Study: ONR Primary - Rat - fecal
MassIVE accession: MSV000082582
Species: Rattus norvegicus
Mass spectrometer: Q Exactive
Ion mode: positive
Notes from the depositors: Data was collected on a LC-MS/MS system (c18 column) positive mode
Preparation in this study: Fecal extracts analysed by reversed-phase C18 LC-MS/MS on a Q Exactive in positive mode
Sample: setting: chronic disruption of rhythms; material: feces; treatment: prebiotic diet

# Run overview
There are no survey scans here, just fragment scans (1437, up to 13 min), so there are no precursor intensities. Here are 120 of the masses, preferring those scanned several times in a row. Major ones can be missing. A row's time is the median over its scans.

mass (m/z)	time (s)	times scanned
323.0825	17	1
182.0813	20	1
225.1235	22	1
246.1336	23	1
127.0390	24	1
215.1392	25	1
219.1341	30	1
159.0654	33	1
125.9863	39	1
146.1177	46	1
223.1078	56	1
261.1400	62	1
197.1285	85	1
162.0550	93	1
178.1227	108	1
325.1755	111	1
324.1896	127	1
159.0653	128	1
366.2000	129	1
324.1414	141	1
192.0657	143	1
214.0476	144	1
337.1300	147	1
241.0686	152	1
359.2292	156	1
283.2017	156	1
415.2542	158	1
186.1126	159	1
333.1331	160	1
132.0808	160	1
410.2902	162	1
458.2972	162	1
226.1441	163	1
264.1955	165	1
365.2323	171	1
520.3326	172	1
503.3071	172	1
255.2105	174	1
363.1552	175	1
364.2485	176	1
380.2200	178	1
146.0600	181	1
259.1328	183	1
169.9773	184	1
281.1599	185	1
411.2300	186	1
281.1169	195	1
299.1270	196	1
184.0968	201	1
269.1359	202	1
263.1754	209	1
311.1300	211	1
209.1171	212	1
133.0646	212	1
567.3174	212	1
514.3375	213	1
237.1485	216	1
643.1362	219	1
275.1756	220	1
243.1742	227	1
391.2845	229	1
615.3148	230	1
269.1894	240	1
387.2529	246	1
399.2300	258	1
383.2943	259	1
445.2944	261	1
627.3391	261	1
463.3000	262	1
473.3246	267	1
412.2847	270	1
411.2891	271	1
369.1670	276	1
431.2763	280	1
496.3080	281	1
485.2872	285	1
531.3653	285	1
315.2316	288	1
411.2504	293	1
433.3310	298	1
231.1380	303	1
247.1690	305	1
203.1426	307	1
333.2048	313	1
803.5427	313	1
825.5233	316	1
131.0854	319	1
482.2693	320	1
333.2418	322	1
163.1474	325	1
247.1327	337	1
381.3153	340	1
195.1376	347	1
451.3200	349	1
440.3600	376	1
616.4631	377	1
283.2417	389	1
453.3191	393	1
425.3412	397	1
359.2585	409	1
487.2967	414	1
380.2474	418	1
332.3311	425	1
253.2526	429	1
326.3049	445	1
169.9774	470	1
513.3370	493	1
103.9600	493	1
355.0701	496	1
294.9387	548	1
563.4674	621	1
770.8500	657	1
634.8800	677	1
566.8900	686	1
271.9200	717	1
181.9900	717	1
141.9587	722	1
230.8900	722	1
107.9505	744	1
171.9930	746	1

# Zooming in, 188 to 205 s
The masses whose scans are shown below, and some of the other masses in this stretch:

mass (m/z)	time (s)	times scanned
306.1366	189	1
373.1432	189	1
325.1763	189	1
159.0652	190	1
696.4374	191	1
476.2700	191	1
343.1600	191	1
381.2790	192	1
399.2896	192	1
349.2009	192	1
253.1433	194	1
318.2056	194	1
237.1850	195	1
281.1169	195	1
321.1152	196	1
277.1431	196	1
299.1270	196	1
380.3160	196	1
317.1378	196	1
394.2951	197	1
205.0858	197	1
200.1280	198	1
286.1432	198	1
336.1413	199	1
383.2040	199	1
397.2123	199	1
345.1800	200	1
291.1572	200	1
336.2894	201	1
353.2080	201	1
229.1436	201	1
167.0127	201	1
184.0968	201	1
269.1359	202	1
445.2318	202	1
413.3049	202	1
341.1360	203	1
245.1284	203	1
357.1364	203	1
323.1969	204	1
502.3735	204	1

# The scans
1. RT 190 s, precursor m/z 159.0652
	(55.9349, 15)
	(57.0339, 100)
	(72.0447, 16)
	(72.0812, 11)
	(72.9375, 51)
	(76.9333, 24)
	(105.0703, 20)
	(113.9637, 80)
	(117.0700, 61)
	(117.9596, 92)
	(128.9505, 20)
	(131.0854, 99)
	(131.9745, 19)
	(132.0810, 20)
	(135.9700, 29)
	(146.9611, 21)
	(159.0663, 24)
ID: Ion formula probably C7H11O4+. A better scan would help confirm this.

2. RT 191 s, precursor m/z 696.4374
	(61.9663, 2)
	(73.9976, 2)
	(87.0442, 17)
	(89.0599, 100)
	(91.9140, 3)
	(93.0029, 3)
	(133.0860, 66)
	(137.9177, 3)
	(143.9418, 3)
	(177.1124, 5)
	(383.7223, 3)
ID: Likely HO-PEG15-OH, OCCOCCOCCOCCOCCOCCOCCOCCOCCOCCOCCOCCOCCOCCOCCO (C30H62O16, [M+NH4]+). Class: Organooxygen compounds.
Peaks: 87.0442 = C4H7O2+ | 89.0599 = C4H9O2+ | 133.0860 = C6H13O3+ | 177.1124 = C8H17O4+
Ranked candidates for C30H62O16 [M+NH4]+: HO-PEG15-OH, OCCOCCOCCOCCOCCOCCOCCOCCOCCOCCOCCOCCOCCOCCOCCO 88% | other 12%

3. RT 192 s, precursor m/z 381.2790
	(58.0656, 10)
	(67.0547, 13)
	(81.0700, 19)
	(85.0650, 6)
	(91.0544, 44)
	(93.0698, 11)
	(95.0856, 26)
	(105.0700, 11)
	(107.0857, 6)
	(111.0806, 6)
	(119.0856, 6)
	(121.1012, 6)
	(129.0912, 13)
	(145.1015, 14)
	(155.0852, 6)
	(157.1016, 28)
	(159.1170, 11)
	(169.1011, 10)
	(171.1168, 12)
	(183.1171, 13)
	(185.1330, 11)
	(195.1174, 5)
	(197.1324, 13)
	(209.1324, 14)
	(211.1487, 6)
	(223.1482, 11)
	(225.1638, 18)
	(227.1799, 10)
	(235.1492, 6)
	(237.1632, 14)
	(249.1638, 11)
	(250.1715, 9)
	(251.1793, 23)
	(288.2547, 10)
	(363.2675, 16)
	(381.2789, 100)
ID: Ion formula probably C26H37O2+.
Peaks: 67.0547 = C5H7+ | 81.0700 = C6H9+ | 85.0650 = C5H9O+ | 91.0544 = C7H7+ | 93.0698 = C7H9+ | 95.0856 = C7H11+ | 105.0700 = C8H9+ | 107.0857 = C8H11+ | 111.0806 = C7H11O+ | 119.0856 = C9H11+ | 121.1012 = C9H13+ | 129.0912 = C7H13O2+ | 145.1015 = C11H13+ | 155.0852 = C12H11+ | 157.1016 = C12H13+ | 159.1170 = C12H15+ | 169.1011 = C13H13+ | 171.1168 = C13H15+ | 183.1171 = C14H15+ | 185.1330 = C14H17+ | 195.1174 = C15H15+ | 197.1324 = C15H17+ | 209.1324 = C16H17+ | 211.1487 = C16H19+ | 223.1482 = C17H19+ | 225.1638 = C17H21+ | 227.1799 = C17H23+ | 235.1492 = C18H19+ | 237.1632 = C18H21+ | 249.1638 = C19H21+ | 250.1715 = C19H22+• | 251.1793 = C19H23+ | 363.2675 = C26H35O+ loss of H2O | 381.2789 = precursor

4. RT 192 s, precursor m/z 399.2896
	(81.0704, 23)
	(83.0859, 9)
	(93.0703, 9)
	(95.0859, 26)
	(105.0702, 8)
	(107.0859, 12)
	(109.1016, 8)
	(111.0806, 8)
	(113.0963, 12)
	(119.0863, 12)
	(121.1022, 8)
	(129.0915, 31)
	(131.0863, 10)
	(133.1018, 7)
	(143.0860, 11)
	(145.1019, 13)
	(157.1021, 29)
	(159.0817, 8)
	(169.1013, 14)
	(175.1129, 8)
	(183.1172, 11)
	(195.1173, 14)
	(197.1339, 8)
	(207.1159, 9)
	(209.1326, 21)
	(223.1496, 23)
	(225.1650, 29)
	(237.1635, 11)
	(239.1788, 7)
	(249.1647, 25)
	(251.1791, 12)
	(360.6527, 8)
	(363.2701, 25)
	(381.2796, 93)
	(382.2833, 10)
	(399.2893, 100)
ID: Composition C26H39O3+; not identified further. Class: Steroids and steroid derivatives.
Peaks: 81.0704 = C6H9+ | 83.0859 = C6H11+ | 93.0703 = C7H9+ | 95.0859 = C7H11+ | 105.0702 = C8H9+ | 107.0859 = C8H11+ | 109.1016 = C8H13+ | 111.0806 = C7H11O+ | 113.0963 = C7H13O+ | 119.0863 = C9H11+ | 121.1022 = C9H13+ | 129.0915 = C7H13O2+ | 131.0863 = C10H11+ | 133.1018 = C10H13+ | 143.0860 = C11H11+ | 145.1019 = C11H13+ | 157.1021 = C12H13+ | 169.1013 = C13H13+ | 175.1129 = C12H15O+ | 183.1172 = C14H15+ | 195.1173 = C15H15+ | 197.1339 = C15H17+ | 209.1326 = C16H17+ | 223.1496 = C17H19+ | 225.1650 = C17H21+ | 237.1635 = C18H21+ | 239.1788 = C18H23+ | 251.1791 = C19H23+ | 363.2701 = C26H35O+ loss of 2 H2O | 381.2796 = C26H37O2+ loss of H2O | 399.2893 = precursor

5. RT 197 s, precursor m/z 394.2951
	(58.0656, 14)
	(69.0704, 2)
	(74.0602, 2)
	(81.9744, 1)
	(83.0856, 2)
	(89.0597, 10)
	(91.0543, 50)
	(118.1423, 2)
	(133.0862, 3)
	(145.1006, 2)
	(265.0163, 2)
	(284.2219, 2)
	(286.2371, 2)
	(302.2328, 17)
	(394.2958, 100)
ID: Ion formula probably C23H40NO4+.
Peaks: 58.0656 = C3H8N+ | 91.0543 = C7H7+ | 145.1006 = C11H13+ | 284.2219 = C16H30NO3+ | 302.2328 = C16H32NO4+ loss of C7H8 | 394.2958 = precursor

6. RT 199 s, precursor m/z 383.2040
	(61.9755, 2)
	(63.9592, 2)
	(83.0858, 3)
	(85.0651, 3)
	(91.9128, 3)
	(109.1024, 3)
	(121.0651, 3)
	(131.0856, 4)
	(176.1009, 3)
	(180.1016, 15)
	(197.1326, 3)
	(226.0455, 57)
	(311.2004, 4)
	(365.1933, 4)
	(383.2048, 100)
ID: Ion formula probably C18H32NaO7+. A better scan would help confirm this.
Peaks: 83.0858 = C6H11+ | 85.0651 = C5H9O+ | 121.0651 = C8H9O+ | 131.0856 = C10H11+ | 197.1326 = C15H17+ | 365.1933 = C18H30NaO6+ loss of H2O | 383.2048 = precursor

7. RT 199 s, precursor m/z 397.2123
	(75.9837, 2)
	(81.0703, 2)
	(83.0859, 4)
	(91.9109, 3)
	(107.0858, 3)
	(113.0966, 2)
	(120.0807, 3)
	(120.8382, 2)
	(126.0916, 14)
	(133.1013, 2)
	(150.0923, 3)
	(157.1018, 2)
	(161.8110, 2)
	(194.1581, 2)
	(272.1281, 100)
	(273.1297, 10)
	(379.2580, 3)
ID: Ion formula probably C23H29N2O4+.
Peaks: 83.0859 = C6H11+ | 126.0916 = C7H12NO+ | 272.1281 = C16H18NO3+

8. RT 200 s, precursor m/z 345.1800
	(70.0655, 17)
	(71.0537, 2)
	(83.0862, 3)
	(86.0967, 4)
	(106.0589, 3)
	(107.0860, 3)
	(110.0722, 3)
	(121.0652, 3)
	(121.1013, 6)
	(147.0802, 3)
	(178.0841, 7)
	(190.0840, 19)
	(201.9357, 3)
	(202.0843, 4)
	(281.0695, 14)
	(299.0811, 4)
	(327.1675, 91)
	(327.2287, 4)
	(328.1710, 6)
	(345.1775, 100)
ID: Fragments with one fitting formula: 121.1013 C9H13+, 70.0655 C4H8N+. No formula scored well. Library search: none.

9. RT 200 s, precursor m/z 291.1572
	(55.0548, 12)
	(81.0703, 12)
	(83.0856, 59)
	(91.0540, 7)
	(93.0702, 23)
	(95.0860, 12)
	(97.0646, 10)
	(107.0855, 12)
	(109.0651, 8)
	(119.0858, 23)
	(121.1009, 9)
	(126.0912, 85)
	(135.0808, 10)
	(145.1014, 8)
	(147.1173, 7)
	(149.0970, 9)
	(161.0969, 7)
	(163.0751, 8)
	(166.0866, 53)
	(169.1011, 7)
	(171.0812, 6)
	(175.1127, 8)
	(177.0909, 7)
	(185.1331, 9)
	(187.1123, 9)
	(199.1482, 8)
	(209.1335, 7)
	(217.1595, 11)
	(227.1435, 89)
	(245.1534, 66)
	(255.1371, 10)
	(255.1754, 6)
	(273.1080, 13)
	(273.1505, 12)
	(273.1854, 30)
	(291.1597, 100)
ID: Ion formula probably C17H23O4+.
Peaks: 55.0548 = C4H7+ | 81.0703 = C6H9+ | 83.0856 = C6H11+ | 91.0540 = C7H7+ | 93.0702 = C7H9+ | 95.0860 = C7H11+ | 97.0646 = C6H9O+ | 107.0855 = C8H11+ | 109.0651 = C7H9O+ | 119.0858 = C9H11+ | 121.1009 = C9H13+ | 135.0808 = C9H11O+ | 145.1014 = C11H13+ | 147.1173 = C11H15+ | 149.0970 = C10H13O+ | 161.0969 = C11H13O+ | 163.0751 = C10H11O2+ | 169.1011 = C13H13+ | 171.0812 = C12H11O+ | 175.1127 = C12H15O+ | 177.0909 = C11H13O2+ | 185.1331 = C14H17+ | 187.1123 = C13H15O+ | 199.1482 = C15H19+ loss of C2H4O4 | 209.1335 = C16H17+ | 217.1595 = C15H21O+ loss of C2H2O3 | 227.1435 = C16H19O+ loss of CH2O2 + H2O | 245.1534 = C16H21O2+ loss of CH2O2 | 255.1371 = C17H19O2+ loss of 2 H2O | 291.1597 = precursor

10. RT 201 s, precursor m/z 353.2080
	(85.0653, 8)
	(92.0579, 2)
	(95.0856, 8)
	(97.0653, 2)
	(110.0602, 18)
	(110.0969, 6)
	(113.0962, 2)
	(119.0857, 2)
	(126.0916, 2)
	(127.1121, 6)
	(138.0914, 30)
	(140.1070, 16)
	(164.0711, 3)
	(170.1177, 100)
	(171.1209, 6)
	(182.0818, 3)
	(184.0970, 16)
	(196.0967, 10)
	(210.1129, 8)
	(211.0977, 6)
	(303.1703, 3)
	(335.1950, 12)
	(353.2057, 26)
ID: Formula candidates: C18H29N2O5+, score 0.88. The first would be C18H28N2O5 as [M+H]+. Under C18H29N2O5+: assigned ions: 335.1950 C18H27N2O4+, 211.0977 C11H15O4+, 210.1129 C11H16NO3+, 196.0967 C10H14NO3+, 184.0970 C9H14NO3+, 170.1177 C9H16NO2+, 140.1070 C8H14NO+, 138.0914 C8H12NO+, 127.1121 C8H15O+, 110.0969 C7H12N+, 110.0602 C6H8NO+, 95.0856 C7H11+, 85.0653 C5H9O+. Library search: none.

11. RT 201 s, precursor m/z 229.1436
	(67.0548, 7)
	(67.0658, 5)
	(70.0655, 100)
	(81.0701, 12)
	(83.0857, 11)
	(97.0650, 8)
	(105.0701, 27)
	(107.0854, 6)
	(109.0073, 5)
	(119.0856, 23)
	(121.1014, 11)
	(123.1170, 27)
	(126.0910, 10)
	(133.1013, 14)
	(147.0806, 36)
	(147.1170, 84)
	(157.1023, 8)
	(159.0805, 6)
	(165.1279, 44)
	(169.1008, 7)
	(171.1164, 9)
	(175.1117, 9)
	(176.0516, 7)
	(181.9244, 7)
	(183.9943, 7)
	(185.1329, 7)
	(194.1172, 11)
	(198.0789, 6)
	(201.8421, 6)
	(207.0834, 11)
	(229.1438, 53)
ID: Neutral losses: CH2O2 + H2O to 165.1279, C6H10O4 to 83.0857. Fragments with one fitting formula: 165.1279 C11H17O+, 123.1170 C9H15+, 121.1014 C9H13+, 107.0854 C8H11+, 97.0650 C6H9O+, 83.0857 C6H11+, 81.0701 C6H9+, 70.0655 C4H8N+, 67.0548 C5H7+. No formula scored well. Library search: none.

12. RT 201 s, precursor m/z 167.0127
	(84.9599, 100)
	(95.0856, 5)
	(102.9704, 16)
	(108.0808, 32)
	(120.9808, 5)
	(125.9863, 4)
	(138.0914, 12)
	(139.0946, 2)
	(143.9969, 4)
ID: Likely calcium adduct ion: CaC5H7N2O2+. A better scan would help confirm this.

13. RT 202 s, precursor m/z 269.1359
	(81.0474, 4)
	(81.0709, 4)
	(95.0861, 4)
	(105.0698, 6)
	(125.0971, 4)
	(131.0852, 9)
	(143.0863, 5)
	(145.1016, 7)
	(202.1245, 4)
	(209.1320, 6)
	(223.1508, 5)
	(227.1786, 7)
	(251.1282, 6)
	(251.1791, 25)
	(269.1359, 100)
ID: Fragments with one fitting formula: 145.1016 C11H13+, 143.0863 C11H11+, 131.0852 C10H11+, 125.0971 C8H13O+, 105.0698 C8H9+, 95.0861 C7H11+, 81.0709 C6H9+. No formula scored well. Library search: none.

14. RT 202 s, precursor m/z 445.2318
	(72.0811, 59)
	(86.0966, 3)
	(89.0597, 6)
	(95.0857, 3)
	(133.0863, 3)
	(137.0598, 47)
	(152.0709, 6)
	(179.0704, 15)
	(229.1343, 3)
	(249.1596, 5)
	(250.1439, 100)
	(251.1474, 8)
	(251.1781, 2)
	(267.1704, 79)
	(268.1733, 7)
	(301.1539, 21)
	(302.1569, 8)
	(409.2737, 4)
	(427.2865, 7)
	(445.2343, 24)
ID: [M+H]+ of C24H32N2O6; best candidate, uncertain: JBIR-94, COc1cc(CCC(=O)NCCCCNC(=O)CCc2ccc(O)c(OC)c2)ccc1O. Class: Phenols.
Peaks: 72.0811 = C4H10N+ | 137.0598 = C8H9O2+ | 152.0709 = C8H10NO2+ | 179.0704 = C10H11O3+ | 249.1596 = C14H21N2O2+ | 250.1439 = C14H20NO3+ | 267.1704 = C14H23N2O3+ | 301.1539 = C17H21N2O3+ | 445.2343 = precursor
Ranked candidates for C24H32N2O6 [M+H]+: JBIR-94, COc1cc(CCC(=O)NCCCCNC(=O)CCc2ccc(O)c(OC)c2)ccc1O 68% | other 32%

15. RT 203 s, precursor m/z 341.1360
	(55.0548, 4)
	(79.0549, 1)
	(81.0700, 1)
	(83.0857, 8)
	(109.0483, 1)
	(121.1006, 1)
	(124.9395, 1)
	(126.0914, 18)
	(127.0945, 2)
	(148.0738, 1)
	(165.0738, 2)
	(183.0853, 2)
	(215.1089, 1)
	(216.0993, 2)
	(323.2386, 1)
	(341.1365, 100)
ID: Fragments with one fitting formula: 83.0857 C6H11+, 81.0700 C6H9+, 79.0549 C6H7+, 55.0548 C4H7+. No formula scored well. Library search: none.

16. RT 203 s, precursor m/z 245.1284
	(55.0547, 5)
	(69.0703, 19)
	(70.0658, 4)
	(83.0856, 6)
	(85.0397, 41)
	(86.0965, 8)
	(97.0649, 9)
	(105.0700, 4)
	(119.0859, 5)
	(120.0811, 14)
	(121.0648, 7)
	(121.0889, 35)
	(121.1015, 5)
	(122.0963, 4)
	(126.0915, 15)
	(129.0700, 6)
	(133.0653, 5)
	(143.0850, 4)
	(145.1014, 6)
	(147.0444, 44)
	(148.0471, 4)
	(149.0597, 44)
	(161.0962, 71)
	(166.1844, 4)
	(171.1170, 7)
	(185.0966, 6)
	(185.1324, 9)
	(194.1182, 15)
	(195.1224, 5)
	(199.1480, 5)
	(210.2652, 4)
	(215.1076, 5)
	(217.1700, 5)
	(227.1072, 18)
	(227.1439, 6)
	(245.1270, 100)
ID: Formula candidates: C14H17N2O2+, score 0.58. Under C14H17N2O2+: peaks explained: 185.0966 C13H13O+, 171.1170 C13H15+, 161.0962 C11H13O+, 149.0597 C9H9O2+, 147.0444 C9H7O2+, 145.1014 C11H13+, 143.0850 C11H11+, 133.0653 C9H9O+, 129.0700 C10H9+, 126.0915 C7H12NO+, 122.0963 C8H12N+, 121.1015 C9H13+, 121.0648 C8H9O+, 120.0811 C8H10N+, 119.0859 C9H11+, 105.0700 C8H9+, 97.0649 C6H9O+, 86.0965 C5H12N+, 85.0397 C3H5N2O+, 83.0856 C6H11+, 70.0658 C4H8N+, 69.0703 C5H9+, 55.0547 C4H7+. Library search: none.

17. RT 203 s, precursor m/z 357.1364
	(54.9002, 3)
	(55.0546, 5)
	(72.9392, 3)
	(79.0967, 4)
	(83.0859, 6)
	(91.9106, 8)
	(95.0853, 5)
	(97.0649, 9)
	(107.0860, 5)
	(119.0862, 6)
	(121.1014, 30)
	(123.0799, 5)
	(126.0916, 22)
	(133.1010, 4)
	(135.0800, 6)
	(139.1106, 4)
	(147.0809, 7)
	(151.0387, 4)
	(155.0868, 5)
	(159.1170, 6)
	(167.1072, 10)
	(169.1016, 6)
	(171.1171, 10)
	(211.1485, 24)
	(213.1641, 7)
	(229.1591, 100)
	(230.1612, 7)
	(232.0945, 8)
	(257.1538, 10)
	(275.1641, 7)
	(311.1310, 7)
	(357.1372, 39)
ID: Ion formula probably C17H25O6S+.
Peaks: 55.0546 = C4H7+ | 83.0859 = C6H11+ | 95.0853 = C7H11+ | 97.0649 = C6H9O+ | 107.0860 = C8H11+ | 119.0862 = C9H11+ | 121.1014 = C9H13+ | 123.0799 = C8H11O+ | 133.1010 = C10H13+ | 135.0800 = C9H11O+ | 147.0809 = C10H11O+ | 159.1170 = C12H15+ | 167.1072 = C10H15O2+ | 169.1016 = C13H13+ | 171.1171 = C13H15+ | 211.1485 = C16H19+ | 213.1641 = C16H21+ | 229.1591 = C16H21O+ | 257.1538 = C17H21O2+ | 275.1641 = C17H23O3+ loss of H2O3S | 311.1310 = C16H23O4S+ loss of CH2O2 | 357.1372 = precursor

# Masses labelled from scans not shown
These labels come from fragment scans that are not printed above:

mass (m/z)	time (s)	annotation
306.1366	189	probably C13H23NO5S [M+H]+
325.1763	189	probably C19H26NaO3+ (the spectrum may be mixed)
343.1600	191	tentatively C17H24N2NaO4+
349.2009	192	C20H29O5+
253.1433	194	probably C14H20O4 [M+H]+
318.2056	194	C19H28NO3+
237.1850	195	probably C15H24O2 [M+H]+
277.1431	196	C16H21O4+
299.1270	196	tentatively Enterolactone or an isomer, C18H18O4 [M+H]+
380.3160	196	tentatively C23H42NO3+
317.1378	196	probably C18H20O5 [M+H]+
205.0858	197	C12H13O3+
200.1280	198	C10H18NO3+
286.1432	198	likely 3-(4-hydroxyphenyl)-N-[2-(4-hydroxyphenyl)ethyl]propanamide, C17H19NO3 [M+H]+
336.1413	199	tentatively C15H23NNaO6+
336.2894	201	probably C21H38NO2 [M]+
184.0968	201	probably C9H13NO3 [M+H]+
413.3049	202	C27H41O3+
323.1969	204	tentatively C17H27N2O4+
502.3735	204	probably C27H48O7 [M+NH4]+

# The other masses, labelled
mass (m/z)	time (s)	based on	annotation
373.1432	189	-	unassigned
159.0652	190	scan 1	tentatively C7H11O4+
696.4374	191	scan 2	likely HO-PEG15-OH, C30H62O16 [M+NH4]+, usually a lab contaminant
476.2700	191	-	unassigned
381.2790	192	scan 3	tentatively C26H37O2+
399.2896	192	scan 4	C26H39O3+
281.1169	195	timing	probably [M+H-H2O]+ of the molecule that gives 299.1270 (tentatively Enterolactone or an isomer)
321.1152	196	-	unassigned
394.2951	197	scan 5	tentatively C23H40NO4+
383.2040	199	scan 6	tentatively C18H32NaO7+
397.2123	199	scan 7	tentatively C23H29N2O4+
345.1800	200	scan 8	unassigned
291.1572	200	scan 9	tentatively C17H23O4+
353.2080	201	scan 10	unassigned
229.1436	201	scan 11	unassigned
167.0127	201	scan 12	probably a calcium adduct ion
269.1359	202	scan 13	unassigned
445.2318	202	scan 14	tentatively JBIR-94, C24H32N2O6 [M+H]+
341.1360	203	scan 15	unassigned
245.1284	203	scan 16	unassigned
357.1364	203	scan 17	tentatively C17H25O6S+

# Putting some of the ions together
- At 196 s, 2 masses probably come from one molecule, tentatively Enterolactone or an isomer (C18H18O4): 299.1270 [M+H]+ and 281.1169 [M+H-H2O]+.